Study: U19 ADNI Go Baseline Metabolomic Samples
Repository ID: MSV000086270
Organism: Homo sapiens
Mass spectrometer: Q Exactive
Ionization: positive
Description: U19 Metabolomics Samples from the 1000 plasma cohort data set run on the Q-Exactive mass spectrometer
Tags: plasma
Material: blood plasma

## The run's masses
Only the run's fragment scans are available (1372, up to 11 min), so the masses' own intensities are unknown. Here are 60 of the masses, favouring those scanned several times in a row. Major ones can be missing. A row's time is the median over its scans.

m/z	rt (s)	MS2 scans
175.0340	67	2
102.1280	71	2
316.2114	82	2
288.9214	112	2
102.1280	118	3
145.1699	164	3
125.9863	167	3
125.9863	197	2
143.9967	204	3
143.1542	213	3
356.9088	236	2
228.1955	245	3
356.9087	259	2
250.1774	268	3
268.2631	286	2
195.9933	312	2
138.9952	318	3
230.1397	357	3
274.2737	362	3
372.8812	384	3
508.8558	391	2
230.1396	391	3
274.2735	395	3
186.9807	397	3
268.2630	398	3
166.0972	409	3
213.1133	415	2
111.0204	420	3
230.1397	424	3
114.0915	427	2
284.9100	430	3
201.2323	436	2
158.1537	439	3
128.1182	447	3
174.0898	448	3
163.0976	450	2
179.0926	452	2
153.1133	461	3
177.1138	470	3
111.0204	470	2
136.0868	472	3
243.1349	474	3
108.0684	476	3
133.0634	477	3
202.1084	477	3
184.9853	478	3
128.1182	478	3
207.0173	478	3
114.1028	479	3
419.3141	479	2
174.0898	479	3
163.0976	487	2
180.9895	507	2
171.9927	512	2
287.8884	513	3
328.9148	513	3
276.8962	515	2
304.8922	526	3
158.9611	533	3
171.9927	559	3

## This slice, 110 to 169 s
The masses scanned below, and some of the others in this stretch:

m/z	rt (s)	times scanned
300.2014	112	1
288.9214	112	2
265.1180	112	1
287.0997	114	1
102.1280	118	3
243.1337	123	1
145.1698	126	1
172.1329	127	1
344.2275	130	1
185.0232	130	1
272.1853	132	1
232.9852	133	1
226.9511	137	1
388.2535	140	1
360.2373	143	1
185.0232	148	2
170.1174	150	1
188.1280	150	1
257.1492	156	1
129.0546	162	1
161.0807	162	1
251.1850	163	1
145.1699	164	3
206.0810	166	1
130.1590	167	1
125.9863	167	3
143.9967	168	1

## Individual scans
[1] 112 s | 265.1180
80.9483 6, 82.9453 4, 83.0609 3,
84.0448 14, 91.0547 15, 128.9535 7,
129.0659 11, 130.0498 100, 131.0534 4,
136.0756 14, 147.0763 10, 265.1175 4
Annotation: Putatively Phenylacetylglutamine (C13H16N2O4, [M+H]+): NC(=O)CCC(NC(=O)Cc1ccccc1)C(=O)O.
Annotated peaks:
  83.0609 C4H7N2+
  84.0448 C4H6NO+
  91.0547 C7H7+ benzyl/tropylium
  129.0659 C5H9N2O2+
  130.0498 C5H8NO3+ (piece *C(CCC(N)=O)C(=O)O)
  136.0756 C8H10NO+ (piece *NC(=O)Cc1ccccc1)
  147.0763 C5H11N2O3+ (piece *NC(CCC(N)=O)C(=O)O)
  265.1175 C13H17N2O4+ precursor

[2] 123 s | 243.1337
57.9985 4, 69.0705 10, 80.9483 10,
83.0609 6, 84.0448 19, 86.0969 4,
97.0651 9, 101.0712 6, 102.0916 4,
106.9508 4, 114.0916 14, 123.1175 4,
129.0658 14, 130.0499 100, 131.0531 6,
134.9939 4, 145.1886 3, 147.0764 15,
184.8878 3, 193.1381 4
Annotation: Ion C11H19N2O4+, likely [M+H]+ of C11H18N2O4; structure open. Likely class: Carboxylic acids and derivatives.
Annotated peaks:
  69.0705 C5H9+
  83.0609 C4H7N2+
  84.0448 C4H6NO+
  97.0651 C6H9O+
  101.0712 C4H9N2O+
  114.0916 C6H12NO+
  129.0658 C5H9N2O2+
  130.0499 C5H8NO3+
  147.0764 C5H11N2O3+ loss of C6H8O

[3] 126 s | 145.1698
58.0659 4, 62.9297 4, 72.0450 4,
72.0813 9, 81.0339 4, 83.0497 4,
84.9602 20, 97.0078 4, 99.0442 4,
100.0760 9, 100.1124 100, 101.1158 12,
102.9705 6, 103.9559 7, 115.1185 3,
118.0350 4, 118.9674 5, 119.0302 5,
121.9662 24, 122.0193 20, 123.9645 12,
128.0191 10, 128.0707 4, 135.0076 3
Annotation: Ion C8H21N2+, likely [M+H]+ of C8H20N2; structure open.
Annotated peaks:
  72.0813 C4H10N+ loss of C4H11N
  100.1124 C6H14N+ loss of C2H7N

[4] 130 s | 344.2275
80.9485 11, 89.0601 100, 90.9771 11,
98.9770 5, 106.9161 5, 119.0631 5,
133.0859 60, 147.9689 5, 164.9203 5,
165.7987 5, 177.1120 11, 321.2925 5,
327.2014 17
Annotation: heptaethylene glycol, OCCOCCOCCOCCOCCOCCOCCO; C14H30O8, [M+NH4]+. No standard was run. Likely class: Organooxygen compounds.
Annotated peaks:
  89.0601 C4H9O2+ (piece *CCOCCO)
  133.0859 C6H13O3+ (piece *CCOCCOCCO)
  177.1120 C8H17O4+ (piece *CCOCCOCCOCCO)
  327.2014 C14H31O8+ loss of NH3
Structure candidates for C14H30O8 [M+NH4]+, most likely first:
  heptaethylene glycol, OCCOCCOCCOCCOCCOCCOCCO: 0.93
  none of these: 0.07

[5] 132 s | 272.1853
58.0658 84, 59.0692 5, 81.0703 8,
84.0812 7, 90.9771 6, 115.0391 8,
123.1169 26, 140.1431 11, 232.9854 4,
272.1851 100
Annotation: Ion C14H26NO4+, likely [M+H]+ of C14H25NO4; structure open.
Annotated peaks:
  58.0658 C3H8N+
  81.0703 C6H9+
  84.0812 C5H10N+
  115.0391 C5H7O3+
  123.1169 C9H15+
  140.1431 C9H18N+
  272.1851 C14H26NO4+ precursor
Structure candidates for C14H25NO4 [M+H]+, most likely first:
  COC(=O)CCC(=O)OC1CC(C)(C)NC(C)(C)C1: 0.25
  CC1(C)CC(OC(=O)CCCC(=O)O)CC(C)(C)N1: 0.23
  CC(CC(=O)OC1CC(C)(C)NC(C)(C)C1)C(=O)O: 0.04
  none of these: 0.48

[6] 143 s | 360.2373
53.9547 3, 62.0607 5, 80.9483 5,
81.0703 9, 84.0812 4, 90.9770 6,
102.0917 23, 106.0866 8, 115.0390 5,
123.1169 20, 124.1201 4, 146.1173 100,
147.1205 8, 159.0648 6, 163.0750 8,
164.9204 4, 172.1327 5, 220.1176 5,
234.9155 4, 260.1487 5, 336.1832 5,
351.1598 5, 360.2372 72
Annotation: Ion C18H34NO6+, likely [M+H]+ of C18H33NO6; structure open.
Annotated peaks:
  62.0607 C2H8NO+
  81.0703 C6H9+
  102.0917 C5H12NO+
  106.0866 C4H12NO2+
  115.0390 C5H7O3+
  123.1169 C9H15+
  146.1173 C7H16NO2+
  159.0648 C7H11O4+
  163.0750 C10H11O2+
  172.1327 C9H18NO2+
  220.1176 C9H18NO5+
  260.1487 C12H22NO5+
  360.2372 C18H34NO6+ precursor
Structure candidates for C18H33NO6 [M+H]+, most likely first:
  COC(=O)CCC(=O)OC1CC(C)(C)N(OCC(C)(C)O)C(C)(C)C1: 0.04
  CC(C)(O)CON1C(C)(C)CC(OC(=O)CCCC(=O)O)CC1(C)C: 0.03
  CC1(C)CC(O)CC(C)(C)N1CCOCCOC(=O)CCCC(=O)O (in silico): 0.03
  none of these: 0.90

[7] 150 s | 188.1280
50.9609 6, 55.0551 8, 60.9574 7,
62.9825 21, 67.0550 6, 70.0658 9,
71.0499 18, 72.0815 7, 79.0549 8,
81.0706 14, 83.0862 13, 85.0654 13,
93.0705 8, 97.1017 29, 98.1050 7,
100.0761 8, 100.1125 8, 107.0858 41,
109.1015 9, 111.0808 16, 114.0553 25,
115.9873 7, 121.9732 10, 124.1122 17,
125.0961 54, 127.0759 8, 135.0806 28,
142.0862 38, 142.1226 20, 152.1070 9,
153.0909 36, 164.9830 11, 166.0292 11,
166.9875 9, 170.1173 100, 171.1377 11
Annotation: The ion is C9H18NO3+.
Annotated peaks:
  55.0551 C4H7+
  67.0550 C5H7+
  70.0658 C4H8N+
  71.0499 C4H7O+
  72.0815 C4H10N+
  79.0549 C6H7+
  81.0706 C6H9+
  83.0862 C6H11+
  85.0654 C5H9O+
  93.0705 C7H9+
  97.1017 C7H13+ loss of C2H5NO3
  100.0761 C5H10NO+ loss of C4H8O2
  100.1125 C6H14N+ loss of C3H4O3
  107.0858 C8H11+
  109.1015 C8H13+ loss of CH5NO3
  111.0808 C7H11O+ loss of C2H7NO2
  114.0553 C5H8NO2+ loss of C4H10O
  124.1122 C8H14N+ loss of CH2O2 + H2O
  125.0961 C8H13O+ loss of CH5NO2
  127.0759 C7H11O2+ loss of C2H7NO
  135.0806 C9H11O+ loss of 2 H2O + NH3
  142.0862 C7H12NO2+ loss of C2H6O
  142.1226 C8H16NO+ loss of CH2O2
  152.1070 C9H14NO+ loss of 2 H2O
  153.0909 C9H13O2+ loss of H2O + NH3
  170.1173 C9H16NO2+ loss of H2O

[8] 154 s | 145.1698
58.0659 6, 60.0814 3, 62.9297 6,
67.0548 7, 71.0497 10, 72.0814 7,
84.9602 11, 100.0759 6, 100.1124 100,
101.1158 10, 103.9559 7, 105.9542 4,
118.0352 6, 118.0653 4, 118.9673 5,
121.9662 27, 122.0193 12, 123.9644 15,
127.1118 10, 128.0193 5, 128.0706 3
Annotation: Ion C8H21N2+, likely [M+H]+ of C8H20N2; structure open. Likely class: Organonitrogen compounds.
Annotated peaks:
  58.0659 C3H8N+ loss of C5H13N
  67.0548 C5H7+
  72.0814 C4H10N+ loss of C4H11N
  100.1124 C6H14N+ loss of C2H7N
Structure candidates for C8H20N2 [M+H]+, most likely first:
  N,N'-diethylbutane-1,4-diamine, CCNCCCCNCC: 0.28
  none of these: 0.72

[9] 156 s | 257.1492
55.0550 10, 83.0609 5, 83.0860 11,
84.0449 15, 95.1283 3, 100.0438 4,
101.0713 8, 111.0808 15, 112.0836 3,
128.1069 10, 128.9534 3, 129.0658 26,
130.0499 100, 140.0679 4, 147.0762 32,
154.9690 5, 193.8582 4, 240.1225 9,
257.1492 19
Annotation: Ion C12H21N2O4+, likely [M+H]+ of C12H20N2O4; structure open. Likely class: Carboxylic acids and derivatives.
Annotated peaks:
  55.0550 C4H7+
  83.0609 C4H7N2+
  83.0860 C6H11+
  84.0449 C4H6NO+
  101.0713 C4H9N2O+
  111.0808 C7H11O+
  128.1069 C7H14NO+
  129.0658 C5H9N2O2+
  130.0499 C5H8NO3+
  147.0762 C5H11N2O3+
  240.1225 C12H18NO4+ loss of NH3
  257.1492 C12H21N2O4+ precursor
Structure candidates for C12H20N2O4 [M+H]+, most likely first:
  N(2)-[(2E)-3-methylhex-2-enoyl]-glutamine, CCCC(C)=CC(=O)NC(CCC(N)=O)C(=O)O: 0.17
  5-amino-2-(hept-2-enoylamino)-5-oxopentanoic acid, CCCCC=CC(=O)NC(CCC(N)=O)C(=O)O (in silico): 0.06
  none of these: 0.77

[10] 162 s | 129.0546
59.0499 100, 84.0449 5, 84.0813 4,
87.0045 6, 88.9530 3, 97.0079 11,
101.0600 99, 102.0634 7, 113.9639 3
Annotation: The ion is C6H9O3+. Possibly formed in the source.
Annotated peaks:
  59.0499 C3H7O+ loss of C3H2O2
  101.0600 C5H9O2+ loss of CO

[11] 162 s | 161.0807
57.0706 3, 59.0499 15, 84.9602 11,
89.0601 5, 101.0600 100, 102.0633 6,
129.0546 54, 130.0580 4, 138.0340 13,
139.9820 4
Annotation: Ion C7H13O4+, likely [M+H]+ of C7H12O4; structure open.
Annotated peaks:
  59.0499 C3H7O+
  89.0601 C4H9O2+ loss of C3H4O2
  101.0600 C5H9O2+ loss of C2H4O2
  129.0546 C6H9O3+ loss of CH4O
Structure candidates for C7H12O4 [M+H]+, most likely first:
  Dimethyl glutarate, COC(=O)CCCC(=O)OC: 0.37
  Methyl hexanedioate, COC(=O)CCCCC(=O)O: 0.04
  dimethyl 2-methylbutanedioate, COC(=O)CC(C)C(=O)OC: 0.03
  none of these: 0.56

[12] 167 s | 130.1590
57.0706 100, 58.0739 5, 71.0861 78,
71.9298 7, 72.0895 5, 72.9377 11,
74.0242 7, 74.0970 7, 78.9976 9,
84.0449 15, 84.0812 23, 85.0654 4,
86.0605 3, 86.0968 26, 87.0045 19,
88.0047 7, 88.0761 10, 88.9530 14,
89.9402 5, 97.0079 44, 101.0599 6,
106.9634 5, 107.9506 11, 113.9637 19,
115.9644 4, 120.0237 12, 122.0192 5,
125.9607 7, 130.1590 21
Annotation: The ion is C8H20N+. Likely class: Organonitrogen compounds.
Annotated peaks:
  57.0706 C4H9+ loss of C4H11N
  71.0861 C5H11+ loss of C3H9N
  74.0970 C4H12N+ loss of C4H8
  86.0968 C5H12N+ loss of C3H8
  130.1590 C8H20N+ precursor

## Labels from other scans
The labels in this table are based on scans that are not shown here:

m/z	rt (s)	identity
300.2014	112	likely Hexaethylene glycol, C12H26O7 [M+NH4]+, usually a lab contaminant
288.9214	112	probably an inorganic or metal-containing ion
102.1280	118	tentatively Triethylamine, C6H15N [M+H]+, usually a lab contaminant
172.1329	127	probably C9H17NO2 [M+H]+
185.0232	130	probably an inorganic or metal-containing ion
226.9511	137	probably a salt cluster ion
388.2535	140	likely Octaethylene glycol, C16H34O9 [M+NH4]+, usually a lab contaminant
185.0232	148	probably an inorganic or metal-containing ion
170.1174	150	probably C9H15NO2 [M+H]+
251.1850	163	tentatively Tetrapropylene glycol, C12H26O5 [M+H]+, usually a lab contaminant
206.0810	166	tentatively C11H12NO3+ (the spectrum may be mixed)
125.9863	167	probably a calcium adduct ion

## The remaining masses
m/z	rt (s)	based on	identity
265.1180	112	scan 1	putatively Phenylacetylglutamine, C13H16N2O4 [M+H]+
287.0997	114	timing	probably [M+Na]+ of the molecule that gives 265.1180 (putatively Phenylacetylglutamine)
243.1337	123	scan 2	probably C11H18N2O4 [M+H]+
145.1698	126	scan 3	probably C8H20N2 [M+H]+
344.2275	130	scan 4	heptaethylene glycol, C14H30O8 [M+NH4]+, usually a lab contaminant
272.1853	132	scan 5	probably C14H25NO4 [M+H]+
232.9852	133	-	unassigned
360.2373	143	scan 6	probably C18H33NO6 [M+H]+
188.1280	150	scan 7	C9H18NO3+
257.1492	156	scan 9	probably C12H20N2O4 [M+H]+
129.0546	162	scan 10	C6H9O3+
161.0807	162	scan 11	probably C7H12O4 [M+H]+
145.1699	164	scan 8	probably C8H20N2 [M+H]+
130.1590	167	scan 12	C8H20N+
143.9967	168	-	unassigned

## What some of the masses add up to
- At 112 s, 2 masses probably come from one molecule, putatively Phenylacetylglutamine (C13H16N2O4): 265.1180 [M+H]+ and 287.0997 [M+Na]+.